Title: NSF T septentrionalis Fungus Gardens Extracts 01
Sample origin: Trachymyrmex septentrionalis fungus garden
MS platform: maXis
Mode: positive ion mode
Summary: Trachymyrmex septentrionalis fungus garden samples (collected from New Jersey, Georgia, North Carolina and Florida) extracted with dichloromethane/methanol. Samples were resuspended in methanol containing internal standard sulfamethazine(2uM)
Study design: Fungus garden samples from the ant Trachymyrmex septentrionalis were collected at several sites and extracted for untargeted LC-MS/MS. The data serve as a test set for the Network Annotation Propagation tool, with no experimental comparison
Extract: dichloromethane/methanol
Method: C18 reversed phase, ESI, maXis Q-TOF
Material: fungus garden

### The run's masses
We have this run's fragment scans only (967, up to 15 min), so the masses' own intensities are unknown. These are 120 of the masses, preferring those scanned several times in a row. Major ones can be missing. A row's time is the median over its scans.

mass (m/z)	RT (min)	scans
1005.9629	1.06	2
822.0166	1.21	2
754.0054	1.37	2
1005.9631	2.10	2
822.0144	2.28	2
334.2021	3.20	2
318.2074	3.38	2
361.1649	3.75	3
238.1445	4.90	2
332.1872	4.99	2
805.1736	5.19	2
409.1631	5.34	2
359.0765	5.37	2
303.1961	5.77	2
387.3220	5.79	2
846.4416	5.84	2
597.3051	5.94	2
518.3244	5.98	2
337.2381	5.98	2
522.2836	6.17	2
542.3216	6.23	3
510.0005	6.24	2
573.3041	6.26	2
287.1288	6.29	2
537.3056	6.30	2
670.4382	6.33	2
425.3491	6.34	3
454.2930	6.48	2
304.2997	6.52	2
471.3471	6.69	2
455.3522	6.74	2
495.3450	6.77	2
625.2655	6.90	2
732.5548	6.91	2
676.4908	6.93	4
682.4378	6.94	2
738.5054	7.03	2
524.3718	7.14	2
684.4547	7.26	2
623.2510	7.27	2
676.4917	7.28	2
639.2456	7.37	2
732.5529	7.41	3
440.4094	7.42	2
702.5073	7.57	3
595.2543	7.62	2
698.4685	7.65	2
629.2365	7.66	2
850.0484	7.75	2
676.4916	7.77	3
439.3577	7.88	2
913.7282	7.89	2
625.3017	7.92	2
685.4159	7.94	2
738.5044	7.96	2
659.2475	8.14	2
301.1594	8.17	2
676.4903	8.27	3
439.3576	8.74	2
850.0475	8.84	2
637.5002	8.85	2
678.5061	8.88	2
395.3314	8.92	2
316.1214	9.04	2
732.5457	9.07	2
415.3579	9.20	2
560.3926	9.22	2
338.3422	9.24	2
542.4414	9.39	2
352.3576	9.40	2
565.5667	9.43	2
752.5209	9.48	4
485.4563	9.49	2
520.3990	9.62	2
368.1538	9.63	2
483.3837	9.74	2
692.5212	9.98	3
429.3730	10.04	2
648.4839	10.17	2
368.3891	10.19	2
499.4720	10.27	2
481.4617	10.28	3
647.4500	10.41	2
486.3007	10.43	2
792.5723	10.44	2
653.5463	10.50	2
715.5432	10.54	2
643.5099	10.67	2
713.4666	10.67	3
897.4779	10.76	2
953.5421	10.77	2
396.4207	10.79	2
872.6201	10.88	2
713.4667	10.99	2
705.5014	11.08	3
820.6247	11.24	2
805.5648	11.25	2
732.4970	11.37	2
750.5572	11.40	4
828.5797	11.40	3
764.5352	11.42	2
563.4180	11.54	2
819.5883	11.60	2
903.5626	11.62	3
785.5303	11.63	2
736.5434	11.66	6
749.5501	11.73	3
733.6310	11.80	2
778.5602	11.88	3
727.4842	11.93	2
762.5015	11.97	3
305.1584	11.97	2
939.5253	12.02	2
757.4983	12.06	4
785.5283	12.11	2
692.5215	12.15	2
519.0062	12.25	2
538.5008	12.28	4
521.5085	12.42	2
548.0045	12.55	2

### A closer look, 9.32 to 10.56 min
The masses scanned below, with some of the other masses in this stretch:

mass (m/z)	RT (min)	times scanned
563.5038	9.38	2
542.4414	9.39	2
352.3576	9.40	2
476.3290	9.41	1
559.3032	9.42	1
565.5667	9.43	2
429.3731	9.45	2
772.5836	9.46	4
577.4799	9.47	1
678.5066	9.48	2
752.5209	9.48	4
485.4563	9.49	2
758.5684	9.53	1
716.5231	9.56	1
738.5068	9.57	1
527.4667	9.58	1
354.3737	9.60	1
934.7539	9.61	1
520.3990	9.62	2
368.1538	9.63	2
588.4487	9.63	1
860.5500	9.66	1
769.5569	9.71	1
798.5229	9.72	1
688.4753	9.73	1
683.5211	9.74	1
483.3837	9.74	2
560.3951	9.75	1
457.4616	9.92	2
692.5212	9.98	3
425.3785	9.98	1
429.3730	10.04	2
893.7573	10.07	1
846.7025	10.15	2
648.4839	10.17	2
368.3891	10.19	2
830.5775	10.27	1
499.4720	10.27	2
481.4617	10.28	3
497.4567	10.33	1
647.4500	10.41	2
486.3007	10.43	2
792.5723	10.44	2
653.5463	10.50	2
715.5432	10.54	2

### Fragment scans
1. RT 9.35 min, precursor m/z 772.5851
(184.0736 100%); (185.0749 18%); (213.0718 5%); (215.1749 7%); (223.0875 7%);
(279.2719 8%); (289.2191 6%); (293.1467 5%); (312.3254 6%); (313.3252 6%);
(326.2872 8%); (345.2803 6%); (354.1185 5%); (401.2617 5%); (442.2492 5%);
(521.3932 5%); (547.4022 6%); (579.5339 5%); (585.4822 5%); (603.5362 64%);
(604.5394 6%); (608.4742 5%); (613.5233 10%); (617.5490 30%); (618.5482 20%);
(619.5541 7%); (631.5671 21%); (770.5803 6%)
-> Ion formula C43H83NO8P+; adduct and structure open. Likely class: Glycerophospholipids.
Fragment ions:
- 184.0736 C5H15NO4P+
- 312.3254 C20H42NO+
- 579.5339 C37H71O4+ (C6H12NO4P lost)
- 603.5362 C39H71O4+ (C4H12NO4P lost)
- 617.5490 C40H73O4+ (C3H10NO4P lost)
- 631.5671 C41H75O4+ (C2H8NO4P lost)

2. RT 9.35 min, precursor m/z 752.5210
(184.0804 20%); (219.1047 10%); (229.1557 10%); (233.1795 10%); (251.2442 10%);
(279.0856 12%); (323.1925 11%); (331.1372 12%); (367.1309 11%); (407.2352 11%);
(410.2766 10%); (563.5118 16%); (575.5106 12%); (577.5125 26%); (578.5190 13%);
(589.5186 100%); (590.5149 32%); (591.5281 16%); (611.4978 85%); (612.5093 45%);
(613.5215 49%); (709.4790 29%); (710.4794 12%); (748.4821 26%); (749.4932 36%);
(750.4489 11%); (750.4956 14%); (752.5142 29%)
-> Likely formula C42H74NO8P ([M+H]+, ion C42H75NO8P+). Likely class: Glycerophospholipids.
Fragment ions:
- 219.1047 C16H13N+•
- 589.5186 C38H69O4+ (C4H6NO4P lost)
- 590.5149 C37H68NO4+ (C5H7O4P lost)
- 612.5093 C36H71NO4P+ (C6H4O4 lost)
- 613.5215 C40H69O4+ (C2H6NO4P lost)
- 709.4790 C40H70O8P+ (C2H5N lost)
- 752.5142 C42H75NO8P+ precursor

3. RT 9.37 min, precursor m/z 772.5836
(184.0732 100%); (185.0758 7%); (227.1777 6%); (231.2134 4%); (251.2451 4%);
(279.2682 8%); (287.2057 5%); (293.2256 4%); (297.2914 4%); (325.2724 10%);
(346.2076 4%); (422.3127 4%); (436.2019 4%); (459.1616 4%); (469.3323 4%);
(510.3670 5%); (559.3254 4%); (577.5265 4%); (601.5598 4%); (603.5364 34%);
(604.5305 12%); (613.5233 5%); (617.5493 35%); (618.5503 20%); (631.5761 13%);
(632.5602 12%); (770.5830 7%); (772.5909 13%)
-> Ion formula C43H83NO8P+; adduct and structure open. Likely class: Glycerophospholipids.
Fragment ions:
- 184.0732 C5H15NO4P+
- 279.2682 C19H35O+
- 293.2256 C22H29+
- 325.2724 C20H37O3+
- 604.5305 C38H70NO4+ (C5H13O4P lost)
- 617.5493 C40H73O4+ (C3H10NO4P lost)
- 631.5761 C38H80O4P+ (C5H3NO4 lost)
- 632.5602 C40H74NO4+ (C3H9O4P lost)
- 772.5909 C43H83NO8P+ precursor

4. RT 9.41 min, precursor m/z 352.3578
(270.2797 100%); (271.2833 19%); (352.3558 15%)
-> Likely formula C23H45NO ([M+H]+, ion C23H46NO+).
Candidates for C23H45NO [M+H]+, with the chance of each:
- N-cyclohexylheptadecanamide, CCCCCCCCCCCCCCCCC(=O)NC1CCCCC1: 25%
- CCCCCCCCCCCCCCCC(=O)N(C)C1CCCCC1 (in silico): 4%
- something else: 71%
Fragment ions:
- 270.2797 C17H36NO+ (C6H10 lost)
- 352.3558 C23H46NO+ precursor

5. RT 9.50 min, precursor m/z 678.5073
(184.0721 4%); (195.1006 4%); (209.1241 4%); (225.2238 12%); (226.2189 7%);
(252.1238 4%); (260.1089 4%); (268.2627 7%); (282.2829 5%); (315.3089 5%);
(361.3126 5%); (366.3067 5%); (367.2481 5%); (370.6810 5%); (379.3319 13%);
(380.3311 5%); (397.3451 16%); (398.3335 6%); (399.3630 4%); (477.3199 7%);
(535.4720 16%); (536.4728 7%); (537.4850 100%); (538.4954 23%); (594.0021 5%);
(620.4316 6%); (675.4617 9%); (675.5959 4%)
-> phosphatidylethanolamine; PE 31:0; C36H72NO8P; [M+H]+. Sum composition; the individual chains are not resolved.
Fragment ions:
- 195.1006 C11H15O3+
- 252.1238 C13H18NO4+
- 268.2627 C17H34NO+
- 367.2481 C21H35O5+
- 379.3319 C21H48O3P+
- 535.4720 C34H63O4+
- 537.4850 C34H65O4+ (C2H8NO4P lost)

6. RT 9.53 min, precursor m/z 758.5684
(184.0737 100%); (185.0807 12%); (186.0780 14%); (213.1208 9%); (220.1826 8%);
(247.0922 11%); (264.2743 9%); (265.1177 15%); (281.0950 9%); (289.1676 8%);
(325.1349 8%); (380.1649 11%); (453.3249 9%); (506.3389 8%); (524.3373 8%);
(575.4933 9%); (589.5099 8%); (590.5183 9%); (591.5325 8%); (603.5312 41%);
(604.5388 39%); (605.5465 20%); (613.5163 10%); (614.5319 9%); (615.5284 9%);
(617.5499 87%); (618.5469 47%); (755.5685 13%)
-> Ion formula C42H81NO8P+; adduct and structure open. Likely class: Glycerophospholipids.
Fragment ions:
- 184.0737 C5H15NO4P+
- 185.0807 C9H13O4+
- 591.5325 C38H71O4+ (C4H10NO4P lost)
- 603.5312 C39H71O4+ (C3H10NO4P lost)
- 613.5163 C40H69O4+
- 617.5499 C40H73O4+ (C2H8NO4P lost)
- 618.5469 C39H72NO4+ (C3H9O4P lost)

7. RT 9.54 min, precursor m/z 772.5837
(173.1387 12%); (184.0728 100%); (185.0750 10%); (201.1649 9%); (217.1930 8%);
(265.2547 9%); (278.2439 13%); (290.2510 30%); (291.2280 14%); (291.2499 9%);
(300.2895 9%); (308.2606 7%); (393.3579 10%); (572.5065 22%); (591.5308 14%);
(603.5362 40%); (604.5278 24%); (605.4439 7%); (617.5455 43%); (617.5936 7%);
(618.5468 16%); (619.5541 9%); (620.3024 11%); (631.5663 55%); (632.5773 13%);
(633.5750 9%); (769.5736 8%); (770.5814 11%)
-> Ion formula C43H83NO8P+; adduct and structure open. Likely class: Glycerophospholipids.
Fragment ions:
- 184.0728 C5H15NO4P+
- 300.2895 C18H38NO2+
- 603.5362 C39H71O4+ (C4H12NO4P lost)
- 604.5278 C38H70NO4+ (C5H13O4P lost)
- 631.5663 C41H75O4+ (C2H8NO4P lost)

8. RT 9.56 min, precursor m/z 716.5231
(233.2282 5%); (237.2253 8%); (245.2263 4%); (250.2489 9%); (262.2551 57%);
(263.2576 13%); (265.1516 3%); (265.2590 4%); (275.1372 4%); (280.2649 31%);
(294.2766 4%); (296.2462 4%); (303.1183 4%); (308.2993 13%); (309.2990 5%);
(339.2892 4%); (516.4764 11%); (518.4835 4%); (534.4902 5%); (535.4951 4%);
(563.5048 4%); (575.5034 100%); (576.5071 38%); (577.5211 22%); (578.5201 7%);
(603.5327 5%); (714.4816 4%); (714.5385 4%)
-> Fragments are those of a phosphatidylethanolamine. Mass fits PE 34:2, C39H74NO8P, as [M+H]+.
Fragment ions:
- 516.4764 C34H62NO2+
- 534.4902 C34H64NO3+ (C5H11O5P lost)
- 575.5034 C37H67O4+ (C2H8NO4P lost)
- 577.5211 C37H69O4+ (C2H6NO4P lost)

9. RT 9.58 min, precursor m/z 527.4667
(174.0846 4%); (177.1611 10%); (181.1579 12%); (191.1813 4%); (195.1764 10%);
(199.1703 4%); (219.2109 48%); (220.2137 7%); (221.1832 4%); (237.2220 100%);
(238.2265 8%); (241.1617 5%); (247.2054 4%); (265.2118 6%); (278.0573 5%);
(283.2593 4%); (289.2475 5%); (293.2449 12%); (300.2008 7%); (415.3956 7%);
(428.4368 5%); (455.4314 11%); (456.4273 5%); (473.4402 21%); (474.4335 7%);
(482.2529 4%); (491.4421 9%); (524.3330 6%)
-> Ion formula C32H63O5+; adduct and structure open.
Candidates for C32H62O5 [M+H]+, with the chance of each:
- 16-(16-hydroxyhexadecanoyloxy)hexadecanoic acid, O=C(O)CCCCCCCCCCCCCCCOC(=O)CCCCCCCCCCCCCCCO: 13%
- something else: 87%
Fragment ions:
- 181.1579 C12H21O+
- 219.2109 C16H27+
- 237.2220 C16H29O+

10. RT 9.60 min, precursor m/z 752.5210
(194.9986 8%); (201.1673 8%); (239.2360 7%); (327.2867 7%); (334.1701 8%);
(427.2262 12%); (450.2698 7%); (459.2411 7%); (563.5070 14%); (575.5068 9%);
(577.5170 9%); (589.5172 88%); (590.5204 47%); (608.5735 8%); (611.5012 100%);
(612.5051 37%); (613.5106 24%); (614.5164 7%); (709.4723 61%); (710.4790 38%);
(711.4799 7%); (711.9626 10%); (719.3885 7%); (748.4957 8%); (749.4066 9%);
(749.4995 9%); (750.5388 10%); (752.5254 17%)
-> Fragments are those of a phosphatidylethanolamine. Mass fits PE 37:5, C42H74NO8P, as [M+H]+.
Fragment ions:
- 239.2360 C16H31O+
- 563.5070 C39H65NO+•
- 577.5170 C37H69O4+ (C5H6NO4P lost)
- 589.5172 C38H69O4+ (C4H6NO4P lost)
- 752.5254 C42H75NO8P+ precursor

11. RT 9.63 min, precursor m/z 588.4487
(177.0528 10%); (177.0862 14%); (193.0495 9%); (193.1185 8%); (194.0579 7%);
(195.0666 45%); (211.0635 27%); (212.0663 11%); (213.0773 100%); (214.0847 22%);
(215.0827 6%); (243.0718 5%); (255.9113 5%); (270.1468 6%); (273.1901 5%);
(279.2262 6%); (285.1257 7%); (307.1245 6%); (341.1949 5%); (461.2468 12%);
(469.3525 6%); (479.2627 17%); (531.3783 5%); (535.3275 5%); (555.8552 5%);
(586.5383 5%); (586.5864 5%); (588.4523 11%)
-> Tentative composition C32H62NO8+. Another ion of the same compound would help confirm this.

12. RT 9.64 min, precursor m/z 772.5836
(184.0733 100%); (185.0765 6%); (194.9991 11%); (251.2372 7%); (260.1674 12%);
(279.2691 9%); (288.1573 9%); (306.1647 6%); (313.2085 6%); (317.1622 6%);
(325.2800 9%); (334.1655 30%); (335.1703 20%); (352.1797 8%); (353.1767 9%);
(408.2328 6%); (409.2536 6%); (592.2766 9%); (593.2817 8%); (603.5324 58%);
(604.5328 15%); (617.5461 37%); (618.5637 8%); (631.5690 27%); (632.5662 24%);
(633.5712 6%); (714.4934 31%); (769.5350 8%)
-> Ion formula C43H83NO8P+; adduct and structure open. Likely class: Glycerophospholipids.
Fragment ions:
- 184.0733 C5H15NO4P+
- 251.2372 C17H31O+
- 279.2691 C19H35O+
- 288.1573 C10H27NO6P+
- 334.1655 C18H24NO5+
- 603.5324 C39H71O4+ (C4H12NO4P lost)

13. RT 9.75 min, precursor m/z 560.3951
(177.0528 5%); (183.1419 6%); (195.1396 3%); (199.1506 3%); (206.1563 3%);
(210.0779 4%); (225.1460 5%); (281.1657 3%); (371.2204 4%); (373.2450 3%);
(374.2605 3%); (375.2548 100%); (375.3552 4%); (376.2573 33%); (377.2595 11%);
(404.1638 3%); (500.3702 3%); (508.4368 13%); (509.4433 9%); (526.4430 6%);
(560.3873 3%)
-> Level 3: TG 30:6 | C33H50O6 | [M+NH4]+.

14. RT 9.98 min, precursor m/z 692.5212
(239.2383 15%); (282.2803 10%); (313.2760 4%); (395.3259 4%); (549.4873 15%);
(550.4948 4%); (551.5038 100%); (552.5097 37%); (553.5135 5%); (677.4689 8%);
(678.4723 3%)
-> Lipid: PE 32:0 (C37H74NO8P, [M+H]+).
Fragment ions:
- 549.4873 C35H65O4+
- 550.4948 C31H69NO4P+ (C6H6O4 lost)
- 551.5038 C35H67O4+ (C2H8NO4P lost)

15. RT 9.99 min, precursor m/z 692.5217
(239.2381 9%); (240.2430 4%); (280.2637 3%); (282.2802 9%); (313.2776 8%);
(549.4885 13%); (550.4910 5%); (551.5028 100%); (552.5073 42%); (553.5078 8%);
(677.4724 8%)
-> Fragments are those of a phosphatidylethanolamine. Mass fits PE 32:0, C37H74NO8P, as [M+H]+.
Fragment ions:
- 282.2802 C18H36NO+
- 549.4885 C35H65O4+
- 551.5028 C35H67O4+ (C2H8NO4P lost)

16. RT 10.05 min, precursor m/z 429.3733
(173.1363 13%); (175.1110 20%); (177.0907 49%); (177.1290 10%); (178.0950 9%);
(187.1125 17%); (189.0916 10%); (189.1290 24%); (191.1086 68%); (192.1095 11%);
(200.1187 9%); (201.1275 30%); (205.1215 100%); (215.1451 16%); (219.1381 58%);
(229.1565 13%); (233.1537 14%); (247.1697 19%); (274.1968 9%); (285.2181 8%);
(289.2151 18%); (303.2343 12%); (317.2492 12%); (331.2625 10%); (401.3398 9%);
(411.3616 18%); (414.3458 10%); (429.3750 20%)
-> Ion formula C29H49O2+; adduct and structure open.
Fragment ions:
- 175.1110 C12H15O+
- 177.0907 C11H13O2+
- 187.1125 C13H15O+
- 189.0916 C12H13O2+
- 201.1275 C14H17O+
- 205.1215 C13H17O2+
- 219.1381 C14H19O2+
- 233.1537 C15H21O2+ (C14H28 lost)
- 247.1697 C16H23O2+ (C13H26 lost)
- 289.2151 C19H29O2+ (C10H20 lost)
- 331.2625 C22H35O2+ (C7H14 lost)
- 401.3398 C27H45O2+ (C2H4 lost)
- 411.3616 C29H47O+ (H2O lost)
- 429.3750 C29H49O2+ precursor

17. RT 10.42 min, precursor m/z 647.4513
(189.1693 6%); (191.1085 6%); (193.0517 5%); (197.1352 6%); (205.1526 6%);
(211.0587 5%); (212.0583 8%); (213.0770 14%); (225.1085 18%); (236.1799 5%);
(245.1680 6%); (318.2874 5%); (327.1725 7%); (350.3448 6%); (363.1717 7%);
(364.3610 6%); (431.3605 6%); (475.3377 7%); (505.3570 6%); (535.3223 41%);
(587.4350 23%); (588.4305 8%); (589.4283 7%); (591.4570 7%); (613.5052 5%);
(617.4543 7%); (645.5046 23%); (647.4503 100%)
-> Tentative composition C36H64NaO8+. This scan alone may not settle the call.

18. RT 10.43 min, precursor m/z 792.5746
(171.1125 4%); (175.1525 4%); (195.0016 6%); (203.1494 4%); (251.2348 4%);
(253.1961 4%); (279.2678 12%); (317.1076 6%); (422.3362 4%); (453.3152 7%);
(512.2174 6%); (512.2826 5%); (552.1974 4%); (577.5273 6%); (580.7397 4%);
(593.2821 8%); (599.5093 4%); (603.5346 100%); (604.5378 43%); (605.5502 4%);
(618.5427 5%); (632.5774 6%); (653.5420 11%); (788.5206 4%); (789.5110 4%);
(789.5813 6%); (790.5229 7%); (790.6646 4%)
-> PG 36:2, C42H79O10P, [M+NH4]+; phosphatidylglycerol (or its isomer BMP) by its class-specific fragments.
Fragment ions:
- 279.2678 C19H35O+
- 603.5346 C39H71O4+

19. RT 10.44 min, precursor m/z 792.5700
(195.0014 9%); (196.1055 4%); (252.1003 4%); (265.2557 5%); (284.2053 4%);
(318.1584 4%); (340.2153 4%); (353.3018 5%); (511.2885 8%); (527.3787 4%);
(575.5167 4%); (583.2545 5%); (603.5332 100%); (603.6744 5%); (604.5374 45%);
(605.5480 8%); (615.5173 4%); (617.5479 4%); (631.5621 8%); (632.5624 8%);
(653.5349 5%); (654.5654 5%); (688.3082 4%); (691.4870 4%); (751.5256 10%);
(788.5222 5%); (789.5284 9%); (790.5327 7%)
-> PG 36:2, C42H79O10P, [M+NH4]+; phosphatidylglycerol (or its isomer BMP) by its class-specific fragments. Sum composition; the individual chains are not resolved.
Fragment ions:
- 603.5332 C39H71O4+
- 605.5480 C39H73O4+ (C3H10NO6P lost)
- 617.5479 C40H73O4+
- 632.5624 C40H74NO4+
- 653.5349 C39H73O7+ (C3H10NO3P lost)
- 654.5654 C39H76NO6+ (C3H7O4P lost)

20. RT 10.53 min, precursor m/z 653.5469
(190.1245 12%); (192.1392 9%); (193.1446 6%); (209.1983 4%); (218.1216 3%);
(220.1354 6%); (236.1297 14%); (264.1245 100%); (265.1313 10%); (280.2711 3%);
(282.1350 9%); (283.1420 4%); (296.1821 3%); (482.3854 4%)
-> Tentative composition C38H73N2O6+. Another ion of the same compound would help confirm this.

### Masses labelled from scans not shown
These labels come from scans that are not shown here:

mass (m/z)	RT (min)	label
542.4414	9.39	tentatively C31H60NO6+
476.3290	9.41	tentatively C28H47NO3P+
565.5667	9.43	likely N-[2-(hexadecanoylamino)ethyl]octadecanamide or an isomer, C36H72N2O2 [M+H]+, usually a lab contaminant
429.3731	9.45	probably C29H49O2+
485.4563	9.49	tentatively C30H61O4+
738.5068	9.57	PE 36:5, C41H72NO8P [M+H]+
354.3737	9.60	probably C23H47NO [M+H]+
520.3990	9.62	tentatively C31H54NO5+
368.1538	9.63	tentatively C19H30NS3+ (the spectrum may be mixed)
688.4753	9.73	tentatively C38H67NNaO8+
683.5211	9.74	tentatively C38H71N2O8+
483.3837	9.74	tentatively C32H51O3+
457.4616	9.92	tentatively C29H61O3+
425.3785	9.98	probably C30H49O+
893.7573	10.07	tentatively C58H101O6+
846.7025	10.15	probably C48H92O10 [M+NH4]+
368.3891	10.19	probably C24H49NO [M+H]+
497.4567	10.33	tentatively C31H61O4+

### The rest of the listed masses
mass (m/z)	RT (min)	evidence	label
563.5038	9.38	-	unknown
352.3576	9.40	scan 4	probably C23H45NO [M+H]+
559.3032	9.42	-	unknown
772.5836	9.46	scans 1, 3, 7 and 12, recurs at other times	C43H83NO8P+ (perhaps background, or a peak's tail)
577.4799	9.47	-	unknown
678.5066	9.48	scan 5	PE 31:0, C36H72NO8P [M+H]+
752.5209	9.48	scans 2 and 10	PE 37:5, C42H74NO8P [M+H]+
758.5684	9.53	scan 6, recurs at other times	C42H81NO8P+ (perhaps background, or a peak's tail)
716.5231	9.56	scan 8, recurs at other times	PE 34:2, C39H74NO8P [M+H]+ (perhaps background, or a peak's tail)
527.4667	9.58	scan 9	C32H63O5+
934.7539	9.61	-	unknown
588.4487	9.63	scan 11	tentatively C32H62NO8+
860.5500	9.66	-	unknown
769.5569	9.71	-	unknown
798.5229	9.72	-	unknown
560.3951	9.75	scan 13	TG 30:6, C33H50O6 [M+NH4]+
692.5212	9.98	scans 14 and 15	PE 32:0, C37H74NO8P [M+H]+
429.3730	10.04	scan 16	C29H49O2+
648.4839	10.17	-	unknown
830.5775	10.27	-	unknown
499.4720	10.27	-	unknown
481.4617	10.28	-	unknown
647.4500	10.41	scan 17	tentatively C36H64NaO8+
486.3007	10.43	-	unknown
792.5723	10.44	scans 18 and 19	PG 36:2 or its isomer BMP, C42H79O10P [M+NH4]+
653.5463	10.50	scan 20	tentatively C38H73N2O6+
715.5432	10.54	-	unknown